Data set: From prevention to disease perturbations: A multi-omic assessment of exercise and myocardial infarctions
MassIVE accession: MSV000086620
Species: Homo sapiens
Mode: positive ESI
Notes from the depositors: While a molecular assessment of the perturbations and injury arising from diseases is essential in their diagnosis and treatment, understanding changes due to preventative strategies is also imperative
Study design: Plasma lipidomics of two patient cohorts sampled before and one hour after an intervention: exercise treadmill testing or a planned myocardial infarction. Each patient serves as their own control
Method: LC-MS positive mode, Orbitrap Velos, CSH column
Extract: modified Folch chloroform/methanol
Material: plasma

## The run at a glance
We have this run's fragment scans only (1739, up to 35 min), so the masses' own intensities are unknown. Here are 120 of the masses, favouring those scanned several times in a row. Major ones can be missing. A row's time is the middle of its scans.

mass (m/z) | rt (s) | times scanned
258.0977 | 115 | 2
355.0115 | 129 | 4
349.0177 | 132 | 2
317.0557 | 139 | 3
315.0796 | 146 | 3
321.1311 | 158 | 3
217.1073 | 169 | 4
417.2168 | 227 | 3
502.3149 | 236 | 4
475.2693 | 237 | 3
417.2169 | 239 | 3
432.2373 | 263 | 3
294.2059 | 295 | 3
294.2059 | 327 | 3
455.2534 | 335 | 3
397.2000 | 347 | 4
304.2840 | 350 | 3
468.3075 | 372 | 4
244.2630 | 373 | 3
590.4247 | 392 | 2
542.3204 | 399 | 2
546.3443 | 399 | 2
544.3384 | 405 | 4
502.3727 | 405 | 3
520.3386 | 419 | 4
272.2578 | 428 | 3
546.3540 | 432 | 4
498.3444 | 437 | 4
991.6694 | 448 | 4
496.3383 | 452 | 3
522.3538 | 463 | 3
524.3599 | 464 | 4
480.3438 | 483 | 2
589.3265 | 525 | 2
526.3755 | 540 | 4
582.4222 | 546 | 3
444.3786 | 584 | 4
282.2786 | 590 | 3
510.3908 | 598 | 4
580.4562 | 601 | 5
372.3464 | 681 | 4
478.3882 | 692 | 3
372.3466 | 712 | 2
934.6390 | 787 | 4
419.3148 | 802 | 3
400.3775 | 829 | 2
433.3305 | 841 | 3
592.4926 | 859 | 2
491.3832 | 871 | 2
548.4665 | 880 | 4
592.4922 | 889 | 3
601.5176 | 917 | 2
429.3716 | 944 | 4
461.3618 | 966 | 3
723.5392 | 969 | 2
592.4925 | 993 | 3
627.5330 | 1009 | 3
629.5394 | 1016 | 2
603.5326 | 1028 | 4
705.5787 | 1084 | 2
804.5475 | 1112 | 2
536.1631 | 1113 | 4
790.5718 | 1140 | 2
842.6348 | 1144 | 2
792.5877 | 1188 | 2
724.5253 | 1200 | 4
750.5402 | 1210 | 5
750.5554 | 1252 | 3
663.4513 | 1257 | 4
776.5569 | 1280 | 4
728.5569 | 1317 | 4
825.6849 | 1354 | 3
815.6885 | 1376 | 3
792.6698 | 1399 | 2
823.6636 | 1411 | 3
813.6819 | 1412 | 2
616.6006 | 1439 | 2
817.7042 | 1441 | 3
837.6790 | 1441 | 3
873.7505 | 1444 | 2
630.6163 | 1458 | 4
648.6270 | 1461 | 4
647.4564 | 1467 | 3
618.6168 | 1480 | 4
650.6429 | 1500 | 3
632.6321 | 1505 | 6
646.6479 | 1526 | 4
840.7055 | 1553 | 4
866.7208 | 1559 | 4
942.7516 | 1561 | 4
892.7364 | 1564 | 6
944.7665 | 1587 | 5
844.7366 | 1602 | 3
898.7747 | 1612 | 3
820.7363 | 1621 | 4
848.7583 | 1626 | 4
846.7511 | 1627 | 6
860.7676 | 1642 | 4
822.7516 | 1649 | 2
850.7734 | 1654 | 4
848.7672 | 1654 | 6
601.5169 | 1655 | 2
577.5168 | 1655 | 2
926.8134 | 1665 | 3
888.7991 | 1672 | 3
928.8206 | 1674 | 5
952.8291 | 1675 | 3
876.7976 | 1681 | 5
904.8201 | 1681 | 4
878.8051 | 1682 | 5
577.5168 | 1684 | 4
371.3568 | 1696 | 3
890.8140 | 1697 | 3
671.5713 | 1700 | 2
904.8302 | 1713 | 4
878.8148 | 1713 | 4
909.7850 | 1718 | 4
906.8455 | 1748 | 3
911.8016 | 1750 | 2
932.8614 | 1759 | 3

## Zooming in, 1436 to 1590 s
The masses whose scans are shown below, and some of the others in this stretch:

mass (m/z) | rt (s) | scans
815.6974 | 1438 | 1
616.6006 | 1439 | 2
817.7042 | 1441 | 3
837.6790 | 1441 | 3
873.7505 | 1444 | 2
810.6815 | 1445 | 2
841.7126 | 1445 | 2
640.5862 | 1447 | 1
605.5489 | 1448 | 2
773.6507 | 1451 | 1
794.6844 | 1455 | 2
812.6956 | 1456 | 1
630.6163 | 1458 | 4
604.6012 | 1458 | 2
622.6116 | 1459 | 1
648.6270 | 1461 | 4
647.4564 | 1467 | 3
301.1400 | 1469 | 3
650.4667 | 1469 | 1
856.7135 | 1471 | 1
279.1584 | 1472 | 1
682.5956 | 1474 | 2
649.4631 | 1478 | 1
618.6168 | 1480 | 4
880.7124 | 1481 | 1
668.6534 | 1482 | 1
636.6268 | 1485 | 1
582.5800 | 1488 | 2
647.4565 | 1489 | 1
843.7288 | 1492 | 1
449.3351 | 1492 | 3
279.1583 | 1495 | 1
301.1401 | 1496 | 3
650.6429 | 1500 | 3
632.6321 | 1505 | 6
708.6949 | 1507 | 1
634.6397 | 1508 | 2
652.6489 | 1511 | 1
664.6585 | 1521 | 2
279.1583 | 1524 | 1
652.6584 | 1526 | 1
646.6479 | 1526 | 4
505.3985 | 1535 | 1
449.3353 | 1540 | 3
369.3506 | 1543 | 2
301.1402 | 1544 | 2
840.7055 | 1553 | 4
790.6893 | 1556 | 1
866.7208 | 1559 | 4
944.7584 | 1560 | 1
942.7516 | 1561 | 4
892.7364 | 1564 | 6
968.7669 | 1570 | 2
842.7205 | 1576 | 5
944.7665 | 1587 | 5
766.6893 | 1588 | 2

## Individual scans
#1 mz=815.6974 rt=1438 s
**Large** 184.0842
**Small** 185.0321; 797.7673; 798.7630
Likely the lipid SM 42:1;O2 (C47H95N2O6P, [M+H]+).
Fragment ions: m/z 184.0842 C8H12N2O3+• | m/z 185.0321 C3H10N2O5P+

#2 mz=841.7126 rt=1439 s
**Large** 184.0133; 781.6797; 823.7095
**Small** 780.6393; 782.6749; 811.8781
Likely the lipid SM 44:2;O2 (C49H97N2O6P, [M+H]+). A better scan would help confirm this.
Fragment ions: m/z 780.6393 C47H89O6P+• | m/z 781.6797 C48H94O5P+ (loss of CH4N2O) | m/z 782.6749 C47H93NO5P+ (loss of C2H5NO)

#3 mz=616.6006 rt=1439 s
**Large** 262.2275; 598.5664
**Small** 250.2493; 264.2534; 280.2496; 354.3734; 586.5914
A weak lead: Cer 41:2;O2, C41H79NO3, [M+H-H2O]+. A better scan would help confirm this.
Fragment ions: m/z 354.3734 C23H48NO+ | m/z 586.5914 C40H76NO+ (loss of CH2O) | m/z 598.5664 C41H74O2+•

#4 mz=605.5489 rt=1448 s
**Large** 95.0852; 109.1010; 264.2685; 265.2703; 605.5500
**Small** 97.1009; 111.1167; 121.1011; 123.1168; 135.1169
Ion formula probably C39H73O4+. A better scan would help confirm this.
Fragment ions: m/z 95.0852 C7H11+ | m/z 97.1009 C7H13+ | m/z 109.1010 C8H13+ | m/z 111.1167 C8H15+ | m/z 121.1011 C9H13+ | m/z 123.1168 C9H15+ | m/z 135.1169 C10H15+ | m/z 605.5500 precursor

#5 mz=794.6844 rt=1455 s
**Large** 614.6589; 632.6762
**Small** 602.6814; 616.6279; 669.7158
Likely the lipid HexCer 42:1;O2 (C48H93NO8, [M+H-H2O]+).
Fragment ions: m/z 614.6589 C43H84N+

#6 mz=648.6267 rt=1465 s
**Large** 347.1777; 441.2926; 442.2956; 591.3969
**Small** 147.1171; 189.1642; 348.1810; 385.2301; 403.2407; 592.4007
Ion formula C42H82NO3+; adduct and structure open. A better scan would help confirm this.

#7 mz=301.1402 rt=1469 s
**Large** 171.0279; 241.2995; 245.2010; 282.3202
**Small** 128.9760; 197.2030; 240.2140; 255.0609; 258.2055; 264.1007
Ion formula probably C16H22NaO4+. A better scan would help confirm this.

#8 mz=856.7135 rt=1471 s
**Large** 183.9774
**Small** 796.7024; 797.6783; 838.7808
Ion formula probably C50H99NO7P+. A better scan would help confirm this.

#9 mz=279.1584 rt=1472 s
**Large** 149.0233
Likely formula C16H22O4 ([M+H]+, ion C16H23O4+). Likely class: Benzene and substituted derivatives. A better scan would help confirm this.
Fragment ions: m/z 149.0233 C8H5O3+
Ranked candidates for C16H22O4 [M+H]+: Dibutyl phthalate, CCCCOC(=O)c1ccccc1C(=O)OCCCC (25%) | Diisobutyl phthalate, CC(C)COC(=O)c1ccccc1C(=O)OCC(C)C (7%) | Octyl hydrogen phthalate, CCCCCCCCOC(=O)c1ccccc1C(=O)O (5%) | other (63%)

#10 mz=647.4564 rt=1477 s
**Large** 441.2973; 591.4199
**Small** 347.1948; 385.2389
Ion formula C42H64O3P+; adduct and structure open. A better scan would help confirm this.

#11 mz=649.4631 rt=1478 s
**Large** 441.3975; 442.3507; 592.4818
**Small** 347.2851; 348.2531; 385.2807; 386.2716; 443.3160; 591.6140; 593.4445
Ion formula probably C42H64O3P+. What was isolated is the M+2 isotope of that ion.

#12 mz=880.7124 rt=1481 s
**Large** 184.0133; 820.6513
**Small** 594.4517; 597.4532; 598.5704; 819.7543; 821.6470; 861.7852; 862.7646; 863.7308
Likely the lipid PC O-44:4 (C52H98NO7P, [M+H]+). A better scan would help confirm this.
Fragment ions: m/z 597.4532 C34H64NO5P+•

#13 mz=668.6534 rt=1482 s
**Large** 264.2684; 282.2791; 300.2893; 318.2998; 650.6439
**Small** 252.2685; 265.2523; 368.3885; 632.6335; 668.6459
Likely the lipid Cer 42:0;O3 (C42H85NO4, [M+H]+).
Fragment ions: m/z 252.2685 C17H34N+ | m/z 264.2684 C18H34N+ | m/z 265.2523 C18H33O+ | m/z 282.2791 C18H36NO+ | m/z 300.2893 C18H38NO2+ | m/z 318.2998 C18H40NO3+ | m/z 368.3885 C24H50NO+ | m/z 632.6335 C42H82NO2+ (loss of 2 H2O) | m/z 650.6439 C42H84NO3+ (loss of H2O)

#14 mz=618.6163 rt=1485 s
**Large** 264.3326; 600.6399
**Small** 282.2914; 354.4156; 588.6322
Ion formula probably C41H80NO2+. A better scan would help confirm this. Much of the strong signal is not assigned to this ion.

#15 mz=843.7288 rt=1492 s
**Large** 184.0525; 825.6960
A weak lead: SM 44:1;O2, C49H99N2O6P, [M+H]+.

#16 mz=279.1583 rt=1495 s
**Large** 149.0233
Likely formula C16H22O4 ([M+H]+, ion C16H23O4+). Likely class: Benzene and substituted derivatives. A better scan would help confirm this.
Fragment ions: m/z 149.0233 C8H5O3+
Ranked candidates for C16H22O4 [M+H]+: Dibutyl phthalate, CCCCOC(=O)c1ccccc1C(=O)OCCCC (25%) | Diisobutyl phthalate, CC(C)COC(=O)c1ccccc1C(=O)OCC(C)C (6%) | Octyl hydrogen phthalate, CCCCCCCCOC(=O)c1ccccc1C(=O)O (4%) | other (65%)

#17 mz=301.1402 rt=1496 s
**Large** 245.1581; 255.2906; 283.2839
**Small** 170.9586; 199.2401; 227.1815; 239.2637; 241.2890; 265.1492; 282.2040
Ion formula C16H22NaO4+; adduct and structure open. This ion alone may not settle the call.

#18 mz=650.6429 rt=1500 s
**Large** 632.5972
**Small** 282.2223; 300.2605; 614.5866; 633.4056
Ion formula C42H84NO3+; adduct and structure open. A better scan would help confirm this. Much of the strong signal is not assigned to this ion.

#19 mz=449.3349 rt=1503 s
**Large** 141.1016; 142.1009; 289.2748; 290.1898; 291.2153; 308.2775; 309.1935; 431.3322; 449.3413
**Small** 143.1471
Ion formula probably C26H45N2O4+. A better scan would help confirm this.

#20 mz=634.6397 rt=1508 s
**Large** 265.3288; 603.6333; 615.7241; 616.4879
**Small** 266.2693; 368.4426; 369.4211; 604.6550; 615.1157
Ion formula probably C42H82NO2+. What was isolated is the M+2 isotope of that ion.

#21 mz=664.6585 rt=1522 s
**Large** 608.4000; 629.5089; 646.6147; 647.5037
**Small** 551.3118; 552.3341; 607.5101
Ion formula probably C43H86NO3+. A better scan would help confirm this. Much of the strong signal is not assigned to this ion.

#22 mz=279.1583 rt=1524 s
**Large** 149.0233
Likely formula C16H22O4 ([M+H]+, ion C16H23O4+). A better scan would help confirm this.
Fragment ions: m/z 149.0233 C8H5O3+
Ranked candidates for C16H22O4 [M+H]+: Dibutyl phthalate, CCCCOC(=O)c1ccccc1C(=O)OCCCC (25%) | Diisobutyl phthalate, CC(C)COC(=O)c1ccccc1C(=O)OCC(C)C (7%) | Octyl hydrogen phthalate, CCCCCCCCOC(=O)c1ccccc1C(=O)O (5%) | other (63%)

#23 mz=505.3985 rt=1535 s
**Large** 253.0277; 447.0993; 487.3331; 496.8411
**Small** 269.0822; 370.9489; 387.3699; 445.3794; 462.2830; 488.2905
Ion formula probably C30H53N2O4+. A better scan would help confirm this. Much of the strong signal is not assigned to this ion.

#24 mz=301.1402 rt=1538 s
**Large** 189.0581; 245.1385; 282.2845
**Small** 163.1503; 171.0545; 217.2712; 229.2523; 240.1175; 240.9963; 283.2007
Ion formula probably C16H22NaO4+. A better scan would help confirm this.

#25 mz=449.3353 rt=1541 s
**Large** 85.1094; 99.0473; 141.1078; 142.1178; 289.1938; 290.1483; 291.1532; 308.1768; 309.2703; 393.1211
Unknown.

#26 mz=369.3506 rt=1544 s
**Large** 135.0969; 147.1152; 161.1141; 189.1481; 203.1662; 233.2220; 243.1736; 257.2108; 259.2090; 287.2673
Ion formula C27H45+; adduct and structure open. A better scan would help confirm this. Much of the strong signal is not assigned to this ion.

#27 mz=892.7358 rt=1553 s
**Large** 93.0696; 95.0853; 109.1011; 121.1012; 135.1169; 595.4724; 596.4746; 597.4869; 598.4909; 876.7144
[M+NH4]+ of TG 54:8, C57H94O6 (rule-based lipid annotation).
Fragment ions: m/z 93.0696 C7H9+ | m/z 95.0853 C7H11+ | m/z 109.1011 C8H13+ | m/z 121.1012 C9H13+ | m/z 135.1169 C10H15+ | m/z 595.4724 C39H63O4+ | m/z 597.4869 C39H65O4+

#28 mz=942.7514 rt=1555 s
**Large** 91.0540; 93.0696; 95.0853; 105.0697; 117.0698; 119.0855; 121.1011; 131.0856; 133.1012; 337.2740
Level 3: TG 58:11 | C61H96O6 | [M+NH4]+.
Fragment ions: m/z 91.0540 C7H7+ | m/z 93.0696 C7H9+ | m/z 95.0853 C7H11+ | m/z 105.0697 C8H9+ | m/z 117.0698 C9H9+ | m/z 119.0855 C9H11+ | m/z 121.1011 C9H13+ | m/z 131.0856 C10H11+ | m/z 133.1012 C10H13+ | m/z 337.2740 C21H37O3+

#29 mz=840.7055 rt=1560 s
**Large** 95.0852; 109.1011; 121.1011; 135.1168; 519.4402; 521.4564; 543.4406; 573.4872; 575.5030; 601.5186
Lipid: TG 50:6 (C53H90O6, [M+NH4]+).
Fragment ions: m/z 95.0852 C7H11+ | m/z 109.1011 C8H13+ | m/z 121.1011 C9H13+ | m/z 135.1168 C10H15+ | m/z 519.4402 C33H59O4+ | m/z 521.4564 C33H61O4+ | m/z 543.4406 C35H59O4+ | m/z 573.4872 C37H65O4+ | m/z 575.5030 C37H67O4+ | m/z 601.5186 C39H69O4+

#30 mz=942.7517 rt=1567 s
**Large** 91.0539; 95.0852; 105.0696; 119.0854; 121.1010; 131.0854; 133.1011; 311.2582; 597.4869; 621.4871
triacylglycerol; TG 58:11; C61H96O6; [M+NH4]+. Only the total of carbons and double bonds is known.
Fragment ions: m/z 91.0539 C7H7+ | m/z 95.0852 C7H11+ | m/z 105.0696 C8H9+ | m/z 119.0854 C9H11+ | m/z 121.1010 C9H13+ | m/z 131.0854 C10H11+ | m/z 133.1011 C10H13+ | m/z 311.2582 C19H35O3+ | m/z 597.4869 C39H65O4+ | m/z 621.4871 C41H65O4+

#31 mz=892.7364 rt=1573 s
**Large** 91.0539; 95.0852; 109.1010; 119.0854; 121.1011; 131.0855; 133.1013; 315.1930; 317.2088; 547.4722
triacylglycerol; TG 54:8; C57H94O6; [M+NH4]+. Only the total of carbons and double bonds is known.
Fragment ions: m/z 91.0539 C7H7+ | m/z 95.0852 C7H11+ | m/z 109.1010 C8H13+ | m/z 119.0854 C9H11+ | m/z 121.1011 C9H13+ | m/z 131.0855 C10H11+ | m/z 133.1013 C10H13+ | m/z 547.4722 C35H63O4+

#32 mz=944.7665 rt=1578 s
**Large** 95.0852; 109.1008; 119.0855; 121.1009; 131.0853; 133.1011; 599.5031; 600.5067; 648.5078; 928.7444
triacylglycerol; TG 58:10; C61H98O6; [M+NH4]+.
Fragment ions: m/z 95.0852 C7H11+ | m/z 109.1008 C8H13+ | m/z 119.0855 C9H11+ | m/z 121.1009 C9H13+ | m/z 131.0853 C10H11+ | m/z 133.1011 C10H13+ | m/z 599.5031 C39H67O4+

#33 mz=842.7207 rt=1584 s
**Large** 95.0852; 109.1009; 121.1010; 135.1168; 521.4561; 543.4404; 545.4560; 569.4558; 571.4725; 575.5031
triacylglycerol; TG 50:5; C53H92O6; [M+NH4]+.
Fragment ions: m/z 95.0852 C7H11+ | m/z 109.1009 C8H13+ | m/z 121.1010 C9H13+ | m/z 135.1168 C10H15+ | m/z 521.4561 C33H61O4+ | m/z 543.4404 C35H59O4+ | m/z 545.4560 C35H61O4+ | m/z 569.4558 C37H61O4+ | m/z 571.4725 C37H63O4+ | m/z 575.5031 C37H67O4+

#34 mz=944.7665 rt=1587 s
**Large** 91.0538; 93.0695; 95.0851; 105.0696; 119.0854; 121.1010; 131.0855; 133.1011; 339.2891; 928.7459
Likely formula C61H98O6 ([M+NH4]+, ion C61H102NO6+). Likely class: Glycerolipids.
Fragment ions: m/z 91.0538 C7H7+ | m/z 93.0695 C7H9+ | m/z 95.0851 C7H11+ | m/z 105.0696 C8H9+ | m/z 119.0854 C9H11+ | m/z 121.1010 C9H13+ | m/z 131.0855 C10H11+ | m/z 133.1011 C10H13+ | m/z 339.2891 C21H39O3+

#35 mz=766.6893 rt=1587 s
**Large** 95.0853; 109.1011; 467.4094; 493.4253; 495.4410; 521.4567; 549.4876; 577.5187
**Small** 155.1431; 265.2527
Lipid: TG 44:1 (C47H88O6, [M+NH4]+). Only the total of carbons and double bonds is known.
Fragment ions: m/z 95.0853 C7H11+ | m/z 109.1011 C8H13+ | m/z 155.1431 C10H19O+ | m/z 265.2527 C18H33O+ | m/z 467.4094 C29H55O4+ | m/z 493.4253 C31H57O4+ | m/z 495.4410 C31H59O4+ | m/z 521.4567 C33H61O4+ | m/z 549.4876 C35H65O4+ | m/z 577.5187 C37H69O4+

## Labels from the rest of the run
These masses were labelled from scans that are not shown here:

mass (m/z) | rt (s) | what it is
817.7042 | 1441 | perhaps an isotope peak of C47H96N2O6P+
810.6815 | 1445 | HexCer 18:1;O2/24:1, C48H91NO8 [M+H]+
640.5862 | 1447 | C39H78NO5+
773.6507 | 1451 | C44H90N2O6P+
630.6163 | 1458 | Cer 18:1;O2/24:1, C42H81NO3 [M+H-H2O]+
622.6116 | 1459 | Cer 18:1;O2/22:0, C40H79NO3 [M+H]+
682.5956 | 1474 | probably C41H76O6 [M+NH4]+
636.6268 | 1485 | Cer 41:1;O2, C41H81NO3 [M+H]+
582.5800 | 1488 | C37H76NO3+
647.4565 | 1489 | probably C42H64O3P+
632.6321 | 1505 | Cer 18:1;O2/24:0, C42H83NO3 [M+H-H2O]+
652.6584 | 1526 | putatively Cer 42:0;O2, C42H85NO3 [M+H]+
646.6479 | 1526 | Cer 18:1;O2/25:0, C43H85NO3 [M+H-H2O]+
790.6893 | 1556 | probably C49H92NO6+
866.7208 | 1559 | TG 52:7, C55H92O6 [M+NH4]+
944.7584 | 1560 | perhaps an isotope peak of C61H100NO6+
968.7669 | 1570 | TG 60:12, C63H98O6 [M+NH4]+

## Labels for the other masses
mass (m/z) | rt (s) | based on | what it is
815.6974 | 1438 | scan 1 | likely SM 42:1;O2, C47H95N2O6P [M+H]+
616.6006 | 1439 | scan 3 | tentatively Cer 41:2;O2, C41H79NO3 [M+H-H2O]+
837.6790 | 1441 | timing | probably [M+Na]+ of the molecule that gives 815.6974 (likely SM 42:1;O2)
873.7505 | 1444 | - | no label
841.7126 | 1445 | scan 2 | likely SM 44:2;O2, C49H97N2O6P [M+H]+
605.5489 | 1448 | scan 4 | tentatively C39H73O4+
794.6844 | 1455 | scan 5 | likely HexCer 42:1;O2, C48H93NO8 [M+H-H2O]+
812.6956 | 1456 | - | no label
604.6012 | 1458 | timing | probably [M+H-H2O]+ of the molecule that gives 622.6116 (Cer 18:1;O2/22:0)
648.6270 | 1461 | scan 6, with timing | probably [M+H]+ of the molecule that gives 630.6163 (Cer 18:1;O2/24:1)
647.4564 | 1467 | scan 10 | probably C42H64O3P+
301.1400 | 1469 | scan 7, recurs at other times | tentatively C16H22NaO4+ (perhaps background, or a peak's tail)
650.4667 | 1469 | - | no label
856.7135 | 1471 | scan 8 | tentatively C50H99NO7P+
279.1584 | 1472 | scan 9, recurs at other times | probably C16H22O4 [M+H]+ (perhaps background, or a peak's tail)
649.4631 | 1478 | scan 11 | perhaps an isotope peak of C42H64O3P+
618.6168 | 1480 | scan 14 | tentatively C41H80NO2+ (the spectrum may be mixed)
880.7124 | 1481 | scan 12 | likely PC O-44:4, C52H98NO7P [M+H]+
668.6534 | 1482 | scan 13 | likely Cer 42:0;O3, C42H85NO4 [M+H]+
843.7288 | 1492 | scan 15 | tentatively SM 44:1;O2, C49H99N2O6P [M+H]+
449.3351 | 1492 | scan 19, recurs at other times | tentatively C26H45N2O4+ (perhaps background, or a peak's tail)
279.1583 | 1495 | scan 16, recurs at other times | probably C16H22O4 [M+H]+ (perhaps background, or a peak's tail)
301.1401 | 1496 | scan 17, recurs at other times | probably C16H22NaO4+ (perhaps background, or a peak's tail)
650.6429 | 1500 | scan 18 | probably C42H84NO3+ (the spectrum may be mixed)
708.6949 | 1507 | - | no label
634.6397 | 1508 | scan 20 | perhaps an isotope peak of C42H82NO2+
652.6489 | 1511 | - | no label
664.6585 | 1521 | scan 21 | tentatively C43H86NO3+ (the spectrum may be mixed)
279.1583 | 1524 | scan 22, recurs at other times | probably C16H22O4 [M+H]+ (perhaps background, or a peak's tail)
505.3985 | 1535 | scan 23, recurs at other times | tentatively C30H53N2O4+ (the spectrum may be mixed) (perhaps background, or a peak's tail)
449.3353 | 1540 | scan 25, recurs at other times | no label (perhaps background, or a peak's tail)
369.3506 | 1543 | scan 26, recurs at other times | probably C27H45+ (the spectrum may be mixed) (perhaps background, or a peak's tail)
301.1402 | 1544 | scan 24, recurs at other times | tentatively C16H22NaO4+ (perhaps background, or a peak's tail)
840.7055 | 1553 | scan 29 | TG 50:6, C53H90O6 [M+NH4]+
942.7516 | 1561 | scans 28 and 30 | TG 58:11, C61H96O6 [M+NH4]+
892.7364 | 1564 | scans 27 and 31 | TG 54:8, C57H94O6 [M+NH4]+
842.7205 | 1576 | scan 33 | TG 50:5, C53H92O6 [M+NH4]+
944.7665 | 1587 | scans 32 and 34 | TG 58:10, C61H98O6 [M+NH4]+
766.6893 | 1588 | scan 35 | TG 44:1, C47H88O6 [M+NH4]+

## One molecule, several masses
- At 1438 s, 2 masses probably come from one molecule, likely SM 42:1;O2 (C47H95N2O6P): 815.6974 [M+H]+ and 837.6790 [M+Na]+.
- At 1458 s, 2 masses probably come from one molecule, Cer 18:1;O2/24:1 (C42H81NO3): 630.6163 [M+H-H2O]+ and 648.6270 [M+H]+.
- At 1459 s, 2 masses probably come from one molecule, Cer 18:1;O2/22:0 (C40H79NO3): 622.6116 [M+H]+ and 604.6012 [M+H-H2O]+.